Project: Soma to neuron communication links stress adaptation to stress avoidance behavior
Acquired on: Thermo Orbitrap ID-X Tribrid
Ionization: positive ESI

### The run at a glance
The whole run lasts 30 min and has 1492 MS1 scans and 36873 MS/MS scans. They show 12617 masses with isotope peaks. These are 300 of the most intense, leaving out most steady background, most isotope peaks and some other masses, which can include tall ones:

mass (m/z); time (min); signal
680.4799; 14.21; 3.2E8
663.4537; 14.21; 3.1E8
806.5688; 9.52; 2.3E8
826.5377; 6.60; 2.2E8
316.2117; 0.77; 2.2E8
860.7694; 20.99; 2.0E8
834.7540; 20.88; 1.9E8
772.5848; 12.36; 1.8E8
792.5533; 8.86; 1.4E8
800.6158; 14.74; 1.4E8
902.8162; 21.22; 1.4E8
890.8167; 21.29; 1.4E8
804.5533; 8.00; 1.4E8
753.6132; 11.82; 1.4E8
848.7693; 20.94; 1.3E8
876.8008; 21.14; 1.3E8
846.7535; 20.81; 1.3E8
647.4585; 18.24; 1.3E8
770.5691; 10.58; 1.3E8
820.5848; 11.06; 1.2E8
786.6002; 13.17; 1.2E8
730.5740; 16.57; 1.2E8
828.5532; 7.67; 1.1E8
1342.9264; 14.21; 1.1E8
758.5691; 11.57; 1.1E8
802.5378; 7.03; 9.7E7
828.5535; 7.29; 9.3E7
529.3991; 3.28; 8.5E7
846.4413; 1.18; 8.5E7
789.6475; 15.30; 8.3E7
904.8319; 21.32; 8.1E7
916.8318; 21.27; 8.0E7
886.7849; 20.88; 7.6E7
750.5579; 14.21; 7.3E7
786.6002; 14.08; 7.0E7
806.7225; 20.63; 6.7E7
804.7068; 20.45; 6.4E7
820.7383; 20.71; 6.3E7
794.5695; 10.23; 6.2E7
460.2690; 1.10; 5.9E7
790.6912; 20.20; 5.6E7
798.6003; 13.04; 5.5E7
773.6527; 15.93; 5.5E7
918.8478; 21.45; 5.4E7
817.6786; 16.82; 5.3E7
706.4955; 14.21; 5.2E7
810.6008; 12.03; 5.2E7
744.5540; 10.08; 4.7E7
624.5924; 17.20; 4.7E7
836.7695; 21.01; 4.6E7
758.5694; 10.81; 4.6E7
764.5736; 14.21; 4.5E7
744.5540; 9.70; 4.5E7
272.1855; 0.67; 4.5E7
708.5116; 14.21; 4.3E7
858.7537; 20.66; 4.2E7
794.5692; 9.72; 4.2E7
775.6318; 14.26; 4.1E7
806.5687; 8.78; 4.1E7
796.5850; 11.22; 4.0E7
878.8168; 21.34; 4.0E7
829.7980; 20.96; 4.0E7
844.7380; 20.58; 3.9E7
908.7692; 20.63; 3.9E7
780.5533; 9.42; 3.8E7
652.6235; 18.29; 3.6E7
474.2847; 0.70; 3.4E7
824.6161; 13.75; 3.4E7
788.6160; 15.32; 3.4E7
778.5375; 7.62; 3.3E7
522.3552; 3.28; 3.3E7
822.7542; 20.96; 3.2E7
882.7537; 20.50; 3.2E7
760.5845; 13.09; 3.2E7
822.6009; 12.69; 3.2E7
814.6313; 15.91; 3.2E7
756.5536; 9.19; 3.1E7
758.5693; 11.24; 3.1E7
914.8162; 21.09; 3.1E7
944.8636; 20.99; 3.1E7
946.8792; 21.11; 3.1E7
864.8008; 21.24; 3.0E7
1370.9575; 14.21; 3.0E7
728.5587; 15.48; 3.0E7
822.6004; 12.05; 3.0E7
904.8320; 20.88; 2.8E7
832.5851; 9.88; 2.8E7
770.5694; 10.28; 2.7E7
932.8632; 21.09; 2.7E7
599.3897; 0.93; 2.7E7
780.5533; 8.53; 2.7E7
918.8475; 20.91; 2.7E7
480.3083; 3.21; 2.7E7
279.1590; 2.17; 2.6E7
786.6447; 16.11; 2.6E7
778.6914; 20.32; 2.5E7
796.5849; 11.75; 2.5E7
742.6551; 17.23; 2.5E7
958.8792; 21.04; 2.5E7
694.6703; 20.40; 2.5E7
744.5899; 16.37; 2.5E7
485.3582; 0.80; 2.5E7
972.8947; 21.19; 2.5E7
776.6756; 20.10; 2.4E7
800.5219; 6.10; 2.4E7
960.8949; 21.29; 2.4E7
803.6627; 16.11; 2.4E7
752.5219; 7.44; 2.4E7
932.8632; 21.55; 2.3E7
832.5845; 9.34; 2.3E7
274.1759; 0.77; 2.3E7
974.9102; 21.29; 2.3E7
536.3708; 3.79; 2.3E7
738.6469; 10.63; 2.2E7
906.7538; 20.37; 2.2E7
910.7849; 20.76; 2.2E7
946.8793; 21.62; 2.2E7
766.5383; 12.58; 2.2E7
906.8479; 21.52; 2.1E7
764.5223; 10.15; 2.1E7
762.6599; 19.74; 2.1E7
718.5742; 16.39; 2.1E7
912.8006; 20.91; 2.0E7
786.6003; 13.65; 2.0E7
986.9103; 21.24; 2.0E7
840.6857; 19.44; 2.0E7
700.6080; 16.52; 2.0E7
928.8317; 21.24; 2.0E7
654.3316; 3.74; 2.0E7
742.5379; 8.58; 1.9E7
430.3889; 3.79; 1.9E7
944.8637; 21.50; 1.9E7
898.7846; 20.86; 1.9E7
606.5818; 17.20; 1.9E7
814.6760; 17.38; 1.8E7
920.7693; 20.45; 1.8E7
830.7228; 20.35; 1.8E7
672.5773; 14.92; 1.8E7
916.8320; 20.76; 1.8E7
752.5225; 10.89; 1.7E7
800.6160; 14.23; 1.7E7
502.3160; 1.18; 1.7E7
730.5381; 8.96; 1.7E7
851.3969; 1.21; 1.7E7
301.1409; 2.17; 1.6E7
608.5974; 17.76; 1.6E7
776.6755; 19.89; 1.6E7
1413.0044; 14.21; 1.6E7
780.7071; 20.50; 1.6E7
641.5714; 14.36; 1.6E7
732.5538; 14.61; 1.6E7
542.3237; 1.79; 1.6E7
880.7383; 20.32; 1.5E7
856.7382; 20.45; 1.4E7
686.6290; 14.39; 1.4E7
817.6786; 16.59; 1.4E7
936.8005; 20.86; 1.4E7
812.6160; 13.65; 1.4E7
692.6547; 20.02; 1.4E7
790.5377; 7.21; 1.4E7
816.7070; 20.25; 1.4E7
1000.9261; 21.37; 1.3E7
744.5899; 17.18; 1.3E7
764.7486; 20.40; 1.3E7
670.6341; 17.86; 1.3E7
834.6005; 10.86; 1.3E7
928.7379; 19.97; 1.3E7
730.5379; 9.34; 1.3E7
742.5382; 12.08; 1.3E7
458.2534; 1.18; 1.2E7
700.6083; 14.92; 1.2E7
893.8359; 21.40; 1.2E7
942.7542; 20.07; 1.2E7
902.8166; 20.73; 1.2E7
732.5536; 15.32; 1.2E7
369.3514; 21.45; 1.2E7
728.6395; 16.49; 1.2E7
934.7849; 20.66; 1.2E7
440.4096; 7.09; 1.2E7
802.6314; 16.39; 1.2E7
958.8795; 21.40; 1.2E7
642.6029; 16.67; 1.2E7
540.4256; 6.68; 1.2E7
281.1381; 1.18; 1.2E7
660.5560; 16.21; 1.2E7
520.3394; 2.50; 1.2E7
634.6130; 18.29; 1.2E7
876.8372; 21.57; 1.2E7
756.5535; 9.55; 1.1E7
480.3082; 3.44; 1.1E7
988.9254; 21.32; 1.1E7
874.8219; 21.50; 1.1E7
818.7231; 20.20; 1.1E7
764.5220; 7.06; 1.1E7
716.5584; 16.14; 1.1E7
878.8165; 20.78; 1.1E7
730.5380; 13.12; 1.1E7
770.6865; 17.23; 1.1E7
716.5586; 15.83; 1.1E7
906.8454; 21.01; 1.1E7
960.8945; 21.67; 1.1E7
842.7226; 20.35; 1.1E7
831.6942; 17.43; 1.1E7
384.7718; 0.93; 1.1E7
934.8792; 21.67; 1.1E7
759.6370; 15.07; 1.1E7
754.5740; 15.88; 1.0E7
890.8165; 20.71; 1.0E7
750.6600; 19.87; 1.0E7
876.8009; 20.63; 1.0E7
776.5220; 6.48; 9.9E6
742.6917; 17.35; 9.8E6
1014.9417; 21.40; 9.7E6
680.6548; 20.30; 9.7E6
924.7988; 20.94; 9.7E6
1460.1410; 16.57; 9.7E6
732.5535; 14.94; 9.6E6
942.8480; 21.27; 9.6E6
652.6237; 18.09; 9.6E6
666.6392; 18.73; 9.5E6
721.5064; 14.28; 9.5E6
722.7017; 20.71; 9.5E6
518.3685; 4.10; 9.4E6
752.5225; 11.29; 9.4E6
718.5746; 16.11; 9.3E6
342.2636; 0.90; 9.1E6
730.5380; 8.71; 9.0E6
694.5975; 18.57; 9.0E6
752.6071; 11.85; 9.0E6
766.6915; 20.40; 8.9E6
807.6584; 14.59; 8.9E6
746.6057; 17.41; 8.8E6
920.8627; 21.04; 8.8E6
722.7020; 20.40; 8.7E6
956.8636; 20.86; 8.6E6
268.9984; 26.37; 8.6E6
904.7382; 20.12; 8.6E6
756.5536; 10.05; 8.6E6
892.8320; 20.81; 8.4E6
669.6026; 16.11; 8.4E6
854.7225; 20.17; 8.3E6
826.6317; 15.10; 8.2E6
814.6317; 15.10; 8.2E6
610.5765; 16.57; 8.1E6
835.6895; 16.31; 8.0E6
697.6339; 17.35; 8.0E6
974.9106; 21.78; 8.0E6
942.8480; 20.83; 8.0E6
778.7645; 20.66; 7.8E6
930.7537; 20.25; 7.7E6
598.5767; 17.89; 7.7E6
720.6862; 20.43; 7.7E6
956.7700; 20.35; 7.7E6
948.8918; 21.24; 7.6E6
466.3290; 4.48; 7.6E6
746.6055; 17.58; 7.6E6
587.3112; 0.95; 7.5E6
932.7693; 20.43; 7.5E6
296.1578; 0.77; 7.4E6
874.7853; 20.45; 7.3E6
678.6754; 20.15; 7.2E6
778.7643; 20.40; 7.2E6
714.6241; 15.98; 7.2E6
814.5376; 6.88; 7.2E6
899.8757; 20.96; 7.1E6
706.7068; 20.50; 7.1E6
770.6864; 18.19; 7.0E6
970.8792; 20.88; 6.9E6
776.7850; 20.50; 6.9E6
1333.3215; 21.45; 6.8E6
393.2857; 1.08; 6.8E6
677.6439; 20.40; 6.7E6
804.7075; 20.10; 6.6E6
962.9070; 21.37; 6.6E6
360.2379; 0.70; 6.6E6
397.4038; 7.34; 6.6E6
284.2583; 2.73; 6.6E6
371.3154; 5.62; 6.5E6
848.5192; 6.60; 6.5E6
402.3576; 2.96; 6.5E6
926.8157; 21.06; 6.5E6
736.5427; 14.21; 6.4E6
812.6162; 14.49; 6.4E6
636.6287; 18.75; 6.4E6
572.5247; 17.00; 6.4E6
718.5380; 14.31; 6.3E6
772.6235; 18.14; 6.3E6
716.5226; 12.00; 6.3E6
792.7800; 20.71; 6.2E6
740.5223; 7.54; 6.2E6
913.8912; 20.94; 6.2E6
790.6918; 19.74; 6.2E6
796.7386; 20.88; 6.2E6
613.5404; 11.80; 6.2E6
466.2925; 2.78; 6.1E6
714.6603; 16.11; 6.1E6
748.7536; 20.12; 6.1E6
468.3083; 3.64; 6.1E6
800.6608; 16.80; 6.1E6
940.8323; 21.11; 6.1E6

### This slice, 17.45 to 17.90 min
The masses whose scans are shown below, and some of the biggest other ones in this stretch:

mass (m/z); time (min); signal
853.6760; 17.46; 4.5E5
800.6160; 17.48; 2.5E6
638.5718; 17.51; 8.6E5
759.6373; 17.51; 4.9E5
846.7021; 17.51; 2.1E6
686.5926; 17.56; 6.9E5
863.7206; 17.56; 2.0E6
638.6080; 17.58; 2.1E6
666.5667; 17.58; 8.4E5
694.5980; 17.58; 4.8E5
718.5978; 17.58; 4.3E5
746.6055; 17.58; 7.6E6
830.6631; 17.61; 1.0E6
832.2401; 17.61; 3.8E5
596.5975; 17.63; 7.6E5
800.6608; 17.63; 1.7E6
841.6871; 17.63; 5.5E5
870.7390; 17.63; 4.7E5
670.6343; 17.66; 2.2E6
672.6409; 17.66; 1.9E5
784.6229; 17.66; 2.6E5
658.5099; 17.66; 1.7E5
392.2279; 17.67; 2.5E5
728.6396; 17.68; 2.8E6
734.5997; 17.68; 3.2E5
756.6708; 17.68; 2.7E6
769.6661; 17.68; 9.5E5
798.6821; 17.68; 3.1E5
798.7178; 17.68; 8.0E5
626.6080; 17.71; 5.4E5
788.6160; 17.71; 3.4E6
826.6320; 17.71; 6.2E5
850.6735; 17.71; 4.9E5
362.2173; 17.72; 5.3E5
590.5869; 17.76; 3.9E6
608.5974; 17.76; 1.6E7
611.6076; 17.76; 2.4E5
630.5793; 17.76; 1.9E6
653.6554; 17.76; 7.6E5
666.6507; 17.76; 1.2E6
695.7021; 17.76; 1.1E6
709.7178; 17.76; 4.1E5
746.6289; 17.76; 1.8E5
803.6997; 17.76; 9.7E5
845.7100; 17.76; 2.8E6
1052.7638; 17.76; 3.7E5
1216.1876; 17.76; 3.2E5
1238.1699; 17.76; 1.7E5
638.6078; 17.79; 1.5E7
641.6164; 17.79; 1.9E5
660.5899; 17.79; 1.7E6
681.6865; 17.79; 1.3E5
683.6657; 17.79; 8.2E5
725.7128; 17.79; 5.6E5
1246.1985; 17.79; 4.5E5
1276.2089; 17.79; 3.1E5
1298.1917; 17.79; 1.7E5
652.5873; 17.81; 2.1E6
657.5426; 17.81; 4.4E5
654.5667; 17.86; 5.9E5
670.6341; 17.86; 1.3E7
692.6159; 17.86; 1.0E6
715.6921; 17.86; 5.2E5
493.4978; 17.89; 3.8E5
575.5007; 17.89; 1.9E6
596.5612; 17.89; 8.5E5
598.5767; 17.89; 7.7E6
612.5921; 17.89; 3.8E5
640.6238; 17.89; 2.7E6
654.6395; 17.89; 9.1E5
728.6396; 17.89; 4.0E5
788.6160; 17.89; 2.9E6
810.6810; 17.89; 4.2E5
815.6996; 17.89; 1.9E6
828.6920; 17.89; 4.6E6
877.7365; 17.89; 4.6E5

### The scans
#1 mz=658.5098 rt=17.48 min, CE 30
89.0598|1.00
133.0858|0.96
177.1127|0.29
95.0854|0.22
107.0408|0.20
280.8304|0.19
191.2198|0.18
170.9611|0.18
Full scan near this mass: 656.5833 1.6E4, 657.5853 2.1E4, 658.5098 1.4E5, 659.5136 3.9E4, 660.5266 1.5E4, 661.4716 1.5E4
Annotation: Ion C33H72NO11+, likely [M+NH4]+ of C33H68O11; structure open. Estimated probability 0.81. Class: Organooxygen compounds.
Structure candidates for C33H68O11 [M+NH4]+, most likely first:
  C13-Alcohol-10-ethoxylate, CCCCCCCCCCCCCOCCOCCOCCOCCOCCOCCOCCOCCOCCOCCO (22%)
  something else (78%)
Fragment ions:
  177.1127 C8H17O4+
  133.0858 C6H13O3+
  95.0854 C7H11+
  89.0598 C4H9O2+

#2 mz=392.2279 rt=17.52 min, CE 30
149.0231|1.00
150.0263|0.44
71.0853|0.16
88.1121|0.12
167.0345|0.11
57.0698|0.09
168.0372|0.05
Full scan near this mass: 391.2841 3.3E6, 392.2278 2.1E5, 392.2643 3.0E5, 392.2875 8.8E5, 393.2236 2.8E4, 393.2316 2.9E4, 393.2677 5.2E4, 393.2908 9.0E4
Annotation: Tentative composition C18H34NO8+. The call may need more than this one scan. Estimated probability 0.64. The spectrum may be mixed.
Fragment ions:
  167.0345 C8H7O4+
  149.0231 C8H5O3+
  71.0853 C5H11+
  57.0698 C4H9+

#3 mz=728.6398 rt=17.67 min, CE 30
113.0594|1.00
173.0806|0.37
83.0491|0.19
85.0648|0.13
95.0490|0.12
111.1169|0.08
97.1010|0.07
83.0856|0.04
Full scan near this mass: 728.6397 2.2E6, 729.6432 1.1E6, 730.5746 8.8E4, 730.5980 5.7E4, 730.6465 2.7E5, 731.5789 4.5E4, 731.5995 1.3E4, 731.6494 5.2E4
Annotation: Tentative composition C43H86NO7+. Estimated probability 0.81.
Fragment ions:
  173.0806 C8H13O4+
  113.0594 C6H9O2+
  111.1169 C8H15+
  97.1010 C7H13+
  95.0490 C6H7O+
  85.0648 C5H9O+
  83.0491 C5H7O+

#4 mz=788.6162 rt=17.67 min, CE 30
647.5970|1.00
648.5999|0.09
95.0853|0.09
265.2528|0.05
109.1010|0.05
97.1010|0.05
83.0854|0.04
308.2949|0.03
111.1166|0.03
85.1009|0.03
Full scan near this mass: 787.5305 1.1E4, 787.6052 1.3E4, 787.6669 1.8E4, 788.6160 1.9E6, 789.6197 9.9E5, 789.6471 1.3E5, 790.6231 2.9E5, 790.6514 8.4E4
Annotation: PE 39:1, C44H86NO8P, [M+H]+; phosphatidylethanolamine by its class-specific fragments.
Fragment ions:
  647.5970 C42H79O4+
  265.2528 C18H33O+
  109.1010 C8H13+
  97.1010 C7H13+
  95.0853 C7H11+
  83.0854 C6H11+

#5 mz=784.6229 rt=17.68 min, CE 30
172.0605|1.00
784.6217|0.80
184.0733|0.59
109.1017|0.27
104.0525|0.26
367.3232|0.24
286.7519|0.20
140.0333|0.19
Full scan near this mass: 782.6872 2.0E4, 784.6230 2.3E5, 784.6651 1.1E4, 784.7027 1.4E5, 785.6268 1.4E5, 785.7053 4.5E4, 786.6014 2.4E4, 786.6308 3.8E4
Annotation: Formula only (level 4): ion C45H87NO7P+; adduct uncertain.
Fragment ions:
  784.6217 C45H87NO7P+ (precursor)
  367.3232 C26H41N+•
  184.0733 C5H15NO4P+
  172.0605 C7H10NO4+
  140.0333 C6H6NO3+
  109.1017 C8H13+

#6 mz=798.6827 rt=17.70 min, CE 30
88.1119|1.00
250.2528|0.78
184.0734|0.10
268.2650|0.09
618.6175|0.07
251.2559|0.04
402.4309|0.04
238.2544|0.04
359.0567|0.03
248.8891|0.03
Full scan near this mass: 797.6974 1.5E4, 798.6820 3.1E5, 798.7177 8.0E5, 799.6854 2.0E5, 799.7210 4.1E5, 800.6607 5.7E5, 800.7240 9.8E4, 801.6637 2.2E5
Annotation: Ion C47H92NO8+, likely [M+H]+ of C47H91NO8; structure open. Estimated probability 0.97. Class: Sphingolipids.
Fragment ions:
  618.6175 C41H80NO2+
  250.2528 C17H32N+
  88.1119 C5H14N+

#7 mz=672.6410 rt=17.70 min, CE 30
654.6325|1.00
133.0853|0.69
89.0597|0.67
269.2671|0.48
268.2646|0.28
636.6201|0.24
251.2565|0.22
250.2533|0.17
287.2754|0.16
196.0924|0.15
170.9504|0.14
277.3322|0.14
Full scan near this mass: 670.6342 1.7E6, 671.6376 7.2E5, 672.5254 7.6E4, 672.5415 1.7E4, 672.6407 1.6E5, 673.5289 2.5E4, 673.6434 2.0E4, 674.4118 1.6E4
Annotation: Tentative composition C41H84NO5+. What was isolated is the M+2 isotope of that ion.

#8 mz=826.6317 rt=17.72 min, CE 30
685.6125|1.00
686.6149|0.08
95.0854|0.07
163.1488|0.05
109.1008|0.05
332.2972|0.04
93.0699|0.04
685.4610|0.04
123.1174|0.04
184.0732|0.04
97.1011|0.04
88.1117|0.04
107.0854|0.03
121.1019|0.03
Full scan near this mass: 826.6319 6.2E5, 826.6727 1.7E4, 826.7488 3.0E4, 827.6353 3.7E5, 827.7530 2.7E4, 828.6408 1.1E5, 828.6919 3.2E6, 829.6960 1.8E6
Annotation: Composition C47H89NO8P+; not identified further. Estimated probability 1.00.
Fragment ions:
  685.6125 C45H81O4+
  163.1488 C12H19+
  109.1008 C8H13+
  95.0854 C7H11+
  93.0699 C7H9+

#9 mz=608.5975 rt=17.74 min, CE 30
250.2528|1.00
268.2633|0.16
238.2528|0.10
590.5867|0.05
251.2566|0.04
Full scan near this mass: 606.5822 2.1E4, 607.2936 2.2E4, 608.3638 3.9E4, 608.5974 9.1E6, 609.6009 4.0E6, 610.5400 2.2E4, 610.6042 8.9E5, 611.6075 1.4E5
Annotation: Composition C39H78NO3+; not identified further. Estimated probability 1.00. Class: Sphingolipids.
Fragment ions:
  590.5867 C39H76NO2+ (loss of H2O)
  268.2633 C17H34NO+
  250.2528 C17H32N+
  238.2528 C16H32N+

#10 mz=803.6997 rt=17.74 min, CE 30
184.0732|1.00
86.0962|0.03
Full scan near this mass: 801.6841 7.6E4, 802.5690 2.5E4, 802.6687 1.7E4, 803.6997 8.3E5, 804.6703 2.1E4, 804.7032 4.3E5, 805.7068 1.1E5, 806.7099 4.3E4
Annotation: Ion C46H96N2O6P+, likely [M+H]+ of C46H95N2O6P; structure open. Estimated probability 0.98. Class: Sphingolipids.
Fragment ions:
  184.0732 C5H15NO4P+

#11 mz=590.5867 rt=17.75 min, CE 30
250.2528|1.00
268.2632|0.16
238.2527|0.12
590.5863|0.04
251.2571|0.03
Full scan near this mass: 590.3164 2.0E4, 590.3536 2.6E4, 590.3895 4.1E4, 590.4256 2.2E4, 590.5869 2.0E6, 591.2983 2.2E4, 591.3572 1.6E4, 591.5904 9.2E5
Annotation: Appears at about the same time as scan 9, and the two masses fit one molecule, C39H77NO3, as [M+H]+ there and [M+H-H2O]+ here. That would make the ion C39H76NO2+.
Fragment ions:
  590.5863 C39H76NO2+ (precursor)
  268.2632 C17H34NO+
  250.2528 C17H32N+
  238.2527 C16H32N+

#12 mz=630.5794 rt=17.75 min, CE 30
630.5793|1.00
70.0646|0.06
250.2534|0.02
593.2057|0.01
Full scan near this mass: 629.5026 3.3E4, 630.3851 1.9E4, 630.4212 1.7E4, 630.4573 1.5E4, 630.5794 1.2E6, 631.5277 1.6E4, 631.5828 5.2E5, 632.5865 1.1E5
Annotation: Comes out with scan 9, and together they fit one molecule, C39H77NO3, as [M+H]+ there and [M+Na]+ here. [M+Na]+ of Cer 39:1;O2, C39H77NO3. Another ion of the same compound would help confirm this. Estimated probability 0.92.
Fragment ions:
  630.5793 C39H77NNaO3+ (precursor)
  250.2534 C17H32N+
  70.0646 C4H8N+

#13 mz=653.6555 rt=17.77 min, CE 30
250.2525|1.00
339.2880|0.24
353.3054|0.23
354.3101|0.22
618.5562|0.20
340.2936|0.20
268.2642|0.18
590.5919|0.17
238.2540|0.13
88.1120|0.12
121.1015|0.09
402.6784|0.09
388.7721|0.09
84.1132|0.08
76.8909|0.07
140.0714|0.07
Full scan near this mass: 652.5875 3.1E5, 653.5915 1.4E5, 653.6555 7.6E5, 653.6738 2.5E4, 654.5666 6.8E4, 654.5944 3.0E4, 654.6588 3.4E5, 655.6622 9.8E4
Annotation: Ion C41H85N2O3+, likely [M+NH4]+ of C41H81NO3; structure open. Estimated probability 0.93. Class: Sphingolipids.
Fragment ions:
  353.3054 C22H41O3+
  339.2880 C21H39O3+
  250.2525 C17H32N+
  121.1015 C9H13+
  88.1120 C5H14N+

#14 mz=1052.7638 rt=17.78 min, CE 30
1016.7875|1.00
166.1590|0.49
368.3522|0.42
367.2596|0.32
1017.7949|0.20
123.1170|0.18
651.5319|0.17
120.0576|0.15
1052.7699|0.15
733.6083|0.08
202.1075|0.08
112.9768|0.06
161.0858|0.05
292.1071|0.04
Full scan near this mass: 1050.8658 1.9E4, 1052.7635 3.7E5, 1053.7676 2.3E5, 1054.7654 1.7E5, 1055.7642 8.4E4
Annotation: Mass differences fit HCl to 1016.7875. Low-mass fragments fit 166.1590 C11H20N+, 123.1170 C9H15+. Formula: undetermined. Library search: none.

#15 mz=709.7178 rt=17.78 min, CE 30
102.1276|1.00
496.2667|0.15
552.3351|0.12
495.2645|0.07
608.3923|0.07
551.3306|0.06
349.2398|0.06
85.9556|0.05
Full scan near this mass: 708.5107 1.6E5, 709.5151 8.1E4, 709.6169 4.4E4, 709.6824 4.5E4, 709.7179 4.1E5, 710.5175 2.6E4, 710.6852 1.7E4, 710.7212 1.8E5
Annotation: Low-mass fragments fit 102.1276 C6H16N+. Candidate ion formulas, none certain: C45H93N2O3+ 0.29. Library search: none.

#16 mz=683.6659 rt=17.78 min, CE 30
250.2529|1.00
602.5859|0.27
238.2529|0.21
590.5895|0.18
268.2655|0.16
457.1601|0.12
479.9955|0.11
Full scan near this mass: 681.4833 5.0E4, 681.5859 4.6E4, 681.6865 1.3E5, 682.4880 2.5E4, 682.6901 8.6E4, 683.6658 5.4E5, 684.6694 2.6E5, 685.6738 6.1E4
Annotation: Likely the lipid Cer 42:1;O3 (C42H83NO4, [M+NH4]+). Estimated probability 0.78.
Fragment ions:
  602.5859 C40H76NO2+
  250.2529 C17H32N+
  238.2529 C16H32N+

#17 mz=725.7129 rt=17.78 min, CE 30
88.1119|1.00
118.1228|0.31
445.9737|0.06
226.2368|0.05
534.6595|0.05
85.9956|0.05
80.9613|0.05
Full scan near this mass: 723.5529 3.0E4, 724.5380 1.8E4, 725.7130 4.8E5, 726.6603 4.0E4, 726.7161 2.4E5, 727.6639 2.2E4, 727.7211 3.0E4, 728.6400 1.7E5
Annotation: Candidate ion formulas, none certain: C45H93N2O4+ 0.51. If C45H93N2O4+: peaks explained: 118.1228 C6H16NO+, 88.1119 C5H14N+. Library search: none.

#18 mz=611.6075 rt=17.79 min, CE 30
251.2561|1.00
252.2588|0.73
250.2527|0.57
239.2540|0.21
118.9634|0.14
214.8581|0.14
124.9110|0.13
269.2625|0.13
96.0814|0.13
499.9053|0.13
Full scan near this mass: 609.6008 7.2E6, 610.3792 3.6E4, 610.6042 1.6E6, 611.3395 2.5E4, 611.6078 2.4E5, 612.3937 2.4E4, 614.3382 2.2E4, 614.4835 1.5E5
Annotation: Tentative composition C38H79N2O3+. Much of the strong signal is not assigned to this ion.

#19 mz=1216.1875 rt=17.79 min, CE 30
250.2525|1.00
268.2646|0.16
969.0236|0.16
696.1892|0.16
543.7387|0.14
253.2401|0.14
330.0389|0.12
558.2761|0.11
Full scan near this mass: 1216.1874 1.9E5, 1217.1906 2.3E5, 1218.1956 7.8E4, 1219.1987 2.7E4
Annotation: Appears at about the same time as scan 9, and together they fit one molecule, C39H77NO3, as [M+H]+ there and [2M+H]+ here. A weak lead: Cer 39:1;O2, C39H77NO3, [2M+H]+. Another ion of the same compound would help confirm this. Estimated probability 0.61.
Fragment ions:
  250.2525 C17H32N+

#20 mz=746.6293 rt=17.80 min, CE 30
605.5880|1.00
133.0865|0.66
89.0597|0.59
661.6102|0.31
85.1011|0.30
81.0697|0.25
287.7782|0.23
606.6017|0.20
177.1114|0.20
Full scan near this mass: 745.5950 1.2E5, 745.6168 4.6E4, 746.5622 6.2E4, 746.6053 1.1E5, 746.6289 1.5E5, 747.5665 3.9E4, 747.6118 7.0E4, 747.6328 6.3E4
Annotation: Low-mass fragments fit 89.0597 C4H9O2+, 85.1011 C6H13+, 81.0697 C6H9+. Formula: undetermined. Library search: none. The spectrum may be mixed.

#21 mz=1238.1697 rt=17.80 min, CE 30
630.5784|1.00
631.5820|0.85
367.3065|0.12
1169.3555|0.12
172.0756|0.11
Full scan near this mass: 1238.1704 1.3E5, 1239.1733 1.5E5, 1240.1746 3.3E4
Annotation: Appears at about the same time as scan 12, and together they fit one molecule, C39H77NO3, as [M+Na]+ there and [2M+Na]+ here. That would make the ion C78H154N2NaO6+.

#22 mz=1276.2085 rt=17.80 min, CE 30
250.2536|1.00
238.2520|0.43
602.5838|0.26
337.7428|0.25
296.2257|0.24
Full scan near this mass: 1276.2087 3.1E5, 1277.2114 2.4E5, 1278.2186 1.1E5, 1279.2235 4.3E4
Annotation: Tentative composition C80H159N2O8+. Another ion of the same compound would help confirm this.

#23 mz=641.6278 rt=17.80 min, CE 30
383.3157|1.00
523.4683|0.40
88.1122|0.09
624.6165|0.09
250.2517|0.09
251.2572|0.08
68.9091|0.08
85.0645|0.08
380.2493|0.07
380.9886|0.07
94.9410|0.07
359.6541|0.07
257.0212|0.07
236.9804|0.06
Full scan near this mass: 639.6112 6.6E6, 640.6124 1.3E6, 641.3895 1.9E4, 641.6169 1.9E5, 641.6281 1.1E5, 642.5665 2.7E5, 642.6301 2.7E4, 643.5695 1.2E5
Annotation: Tentative composition C40H82NO4+. What was isolated is the M+1 isotope of that ion. The spectrum may be mixed.

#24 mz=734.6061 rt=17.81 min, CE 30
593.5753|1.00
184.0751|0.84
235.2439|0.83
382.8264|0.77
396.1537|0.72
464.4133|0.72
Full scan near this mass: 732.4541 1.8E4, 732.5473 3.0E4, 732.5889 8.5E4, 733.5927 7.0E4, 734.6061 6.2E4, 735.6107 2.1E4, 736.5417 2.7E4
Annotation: Tentative composition C41H85NO7P+. This scan alone may not settle the call.

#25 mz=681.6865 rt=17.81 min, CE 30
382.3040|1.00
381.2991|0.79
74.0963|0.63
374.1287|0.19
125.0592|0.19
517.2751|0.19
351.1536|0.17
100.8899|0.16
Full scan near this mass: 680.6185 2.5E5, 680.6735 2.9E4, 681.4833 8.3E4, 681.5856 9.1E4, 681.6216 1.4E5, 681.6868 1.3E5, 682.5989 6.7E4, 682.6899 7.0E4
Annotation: Low-mass fragments fit 125.0592 C7H9O2+, 74.0963 C4H12N+. Formula: undetermined. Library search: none. The spectrum may be mixed.

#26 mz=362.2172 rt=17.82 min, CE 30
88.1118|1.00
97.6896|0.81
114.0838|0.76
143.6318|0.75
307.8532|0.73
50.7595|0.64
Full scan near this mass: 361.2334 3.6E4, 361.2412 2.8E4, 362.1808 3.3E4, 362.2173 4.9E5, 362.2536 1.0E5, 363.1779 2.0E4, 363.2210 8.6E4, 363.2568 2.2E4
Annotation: Tentative composition C17H32NO7+. This scan alone may not settle the call. Much of the strong signal is not assigned to this ion.

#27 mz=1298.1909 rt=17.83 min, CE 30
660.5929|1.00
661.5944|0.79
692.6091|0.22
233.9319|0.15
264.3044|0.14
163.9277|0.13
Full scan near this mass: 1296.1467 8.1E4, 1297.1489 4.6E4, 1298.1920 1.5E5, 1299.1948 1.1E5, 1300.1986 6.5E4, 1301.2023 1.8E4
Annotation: Composition C80H158N2NaO8+; not identified further. Another ion of the same compound would help confirm this. Much of the strong signal is not assigned to this ion.

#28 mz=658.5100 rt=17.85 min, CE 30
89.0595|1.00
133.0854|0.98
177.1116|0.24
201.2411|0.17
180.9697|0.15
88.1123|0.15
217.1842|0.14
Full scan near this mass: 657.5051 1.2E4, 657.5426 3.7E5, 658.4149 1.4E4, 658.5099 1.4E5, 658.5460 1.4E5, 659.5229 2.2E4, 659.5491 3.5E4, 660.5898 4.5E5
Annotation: Ion C33H72NO11+, likely [M+NH4]+ of C33H68O11; structure open. Estimated probability 0.76. Class: Organooxygen compounds. The spectrum may be mixed.
Structure candidates for C33H68O11 [M+NH4]+, most likely first:
  C13-Alcohol-10-ethoxylate, CCCCCCCCCCCCCOCCOCCOCCOCCOCCOCCOCCOCCOCCOCCO (22%)
  CCCCCCCCCCCC(C)OCCOCCOCCOCCOCCOCCOCCOCCOCCOCCO (20%)
  CC(C)CCCCCCCCCCOCCOCCOCCOCCOCCOCCOCCOCCOCCOCCO (5%)
  something else (53%)
Fragment ions:
  177.1116 C8H17O4+
  133.0854 C6H13O3+
  89.0595 C4H9O2+

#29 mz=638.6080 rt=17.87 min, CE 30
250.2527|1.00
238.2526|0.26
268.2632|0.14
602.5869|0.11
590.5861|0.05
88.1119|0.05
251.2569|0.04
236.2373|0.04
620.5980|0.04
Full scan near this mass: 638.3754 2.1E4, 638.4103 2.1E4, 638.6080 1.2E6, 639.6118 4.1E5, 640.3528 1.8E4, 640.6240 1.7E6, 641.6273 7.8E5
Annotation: Likely the lipid Cer 40:1;O3 (C40H79NO4, [M+H]+). Estimated probability 0.88.
Fragment ions:
  602.5869 C40H76NO2+ (loss of 2 H2O)
  590.5861 C39H76NO2+ (loss of CH4O2)
  268.2632 C17H34NO+
  250.2527 C17H32N+
  238.2526 C16H32N+
  236.2373 C16H30N+
  88.1119 C5H14N+

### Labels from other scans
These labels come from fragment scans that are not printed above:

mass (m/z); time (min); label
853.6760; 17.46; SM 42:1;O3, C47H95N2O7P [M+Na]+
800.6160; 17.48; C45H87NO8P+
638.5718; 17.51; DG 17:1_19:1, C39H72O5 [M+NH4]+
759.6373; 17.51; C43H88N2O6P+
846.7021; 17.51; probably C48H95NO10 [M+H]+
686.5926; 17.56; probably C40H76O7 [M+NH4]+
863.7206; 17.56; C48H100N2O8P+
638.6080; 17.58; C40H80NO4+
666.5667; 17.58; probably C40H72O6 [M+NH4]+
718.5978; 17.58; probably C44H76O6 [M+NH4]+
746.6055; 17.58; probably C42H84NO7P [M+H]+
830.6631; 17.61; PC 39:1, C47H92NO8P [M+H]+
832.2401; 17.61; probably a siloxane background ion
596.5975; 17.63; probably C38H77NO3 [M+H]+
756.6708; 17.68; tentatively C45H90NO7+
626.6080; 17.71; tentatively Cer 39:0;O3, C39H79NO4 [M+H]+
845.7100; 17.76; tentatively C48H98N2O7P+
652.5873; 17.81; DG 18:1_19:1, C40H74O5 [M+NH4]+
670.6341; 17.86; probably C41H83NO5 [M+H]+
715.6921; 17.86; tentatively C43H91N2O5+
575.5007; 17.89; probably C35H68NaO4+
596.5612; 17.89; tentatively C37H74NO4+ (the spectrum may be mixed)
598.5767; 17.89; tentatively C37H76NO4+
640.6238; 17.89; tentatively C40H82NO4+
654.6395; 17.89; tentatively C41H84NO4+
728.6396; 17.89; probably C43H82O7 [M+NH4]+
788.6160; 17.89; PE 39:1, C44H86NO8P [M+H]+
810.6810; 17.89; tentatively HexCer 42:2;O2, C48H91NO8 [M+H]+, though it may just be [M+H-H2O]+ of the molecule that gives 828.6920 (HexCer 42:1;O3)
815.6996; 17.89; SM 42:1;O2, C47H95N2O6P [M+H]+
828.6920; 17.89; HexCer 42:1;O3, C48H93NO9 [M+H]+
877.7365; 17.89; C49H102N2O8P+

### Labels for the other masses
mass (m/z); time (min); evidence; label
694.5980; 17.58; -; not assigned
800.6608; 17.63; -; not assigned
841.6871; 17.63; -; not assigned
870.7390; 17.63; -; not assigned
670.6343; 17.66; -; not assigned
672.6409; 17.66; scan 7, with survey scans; probably an isotope peak of 670.6343
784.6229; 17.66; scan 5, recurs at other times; C45H87NO7P+ (perhaps background, or a peak's tail)
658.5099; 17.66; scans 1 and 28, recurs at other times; probably C33H68O11 [M+NH4]+ (perhaps background, or a peak's tail)
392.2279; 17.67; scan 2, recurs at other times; tentatively C18H34NO8+ (the spectrum may be mixed) (perhaps background, or a peak's tail)
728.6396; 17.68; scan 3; tentatively C43H86NO7+
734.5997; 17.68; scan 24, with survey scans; probably an isotope peak of 733.5948, and not the ion that its scan alone suggests
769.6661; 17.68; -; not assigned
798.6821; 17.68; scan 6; probably C47H91NO8 [M+H]+
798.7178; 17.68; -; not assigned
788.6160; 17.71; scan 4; PE 39:1, C44H86NO8P [M+H]+
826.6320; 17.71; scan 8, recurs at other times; C47H89NO8P+ (perhaps background, or a peak's tail)
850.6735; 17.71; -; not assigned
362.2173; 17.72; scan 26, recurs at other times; tentatively C17H32NO7+ (the spectrum may be mixed) (perhaps background, or a peak's tail)
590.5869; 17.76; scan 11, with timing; probably [M+H-H2O]+ of the molecule that gives 1216.1876 (tentatively Cer 39:1;O2)
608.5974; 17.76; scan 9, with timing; probably [M+H]+ of the molecule that gives 630.5793 (likely Cer 39:1;O2)
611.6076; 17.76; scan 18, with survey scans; probably an isotope peak of 608.5974, and not the ion that its scan alone suggests
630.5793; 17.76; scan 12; likely Cer 39:1;O2, C39H77NO3 [M+Na]+
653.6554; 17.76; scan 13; probably C41H81NO3 [M+NH4]+
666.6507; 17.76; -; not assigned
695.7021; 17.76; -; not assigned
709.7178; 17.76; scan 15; not assigned
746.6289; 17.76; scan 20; not assigned
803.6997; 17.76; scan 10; probably C46H95N2O6P [M+H]+
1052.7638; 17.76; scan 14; not assigned
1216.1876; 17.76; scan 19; tentatively Cer 39:1;O2, C39H77NO3 [2M+H]+
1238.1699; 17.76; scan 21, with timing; probably [2M+Na]+ of the molecule that gives 630.5793 (likely Cer 39:1;O2)
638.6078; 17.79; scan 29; likely Cer 40:1;O3, C40H79NO4 [M+H]+
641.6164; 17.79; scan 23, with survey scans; probably an isotope peak of 638.6078
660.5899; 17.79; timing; probably [M+Na]+ of the molecule that gives 638.6078 (likely Cer 40:1;O3)
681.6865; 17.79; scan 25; not assigned
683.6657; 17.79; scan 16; likely Cer 42:1;O3, C42H83NO4 [M+NH4]+
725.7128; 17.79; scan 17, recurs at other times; not assigned (perhaps background, or a peak's tail)
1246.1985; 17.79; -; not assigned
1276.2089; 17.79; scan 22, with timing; probably [2M+H]+ of the molecule that gives 638.6078 (likely Cer 40:1;O3)
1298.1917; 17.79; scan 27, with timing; probably [2M+Na]+ of the molecule that gives 638.6078 (likely Cer 40:1;O3)
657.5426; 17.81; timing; probably [M+Na]+ of the molecule that gives 652.5873 (DG 18:1_19:1)
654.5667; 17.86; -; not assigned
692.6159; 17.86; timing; probably [M+Na]+ of the molecule that gives 670.6341 (C41H83NO5)
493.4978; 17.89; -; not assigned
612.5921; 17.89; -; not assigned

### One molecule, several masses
- At 17.76 min, 3 masses probably come from one molecule, likely Cer 39:1;O2 (C39H77NO3): 630.5793 [M+Na]+, 608.5974 [M+H]+ and 1238.1699 [2M+Na]+.
- At 17.76 min, 2 masses probably come from one molecule, tentatively Cer 39:1;O2 (C39H77NO3): 1216.1876 [2M+H]+ and 590.5869 [M+H-H2O]+.
- At 17.79 min, 4 masses probably come from one molecule, likely Cer 40:1;O3 (C40H79NO4): 638.6078 [M+H]+, 660.5899 [M+Na]+, 1276.2089 [2M+H]+ and 1298.1917 [2M+Na]+.
- At 17.81 min, 2 masses probably come from one molecule, DG 18:1_19:1 (C40H74O5): 652.5873 [M+NH4]+ and 657.5426 [M+Na]+.
- At 17.86 min, 2 masses probably come from one molecule, C41H83NO5: 670.6341 [M+H]+ and 692.6159 [M+Na]+.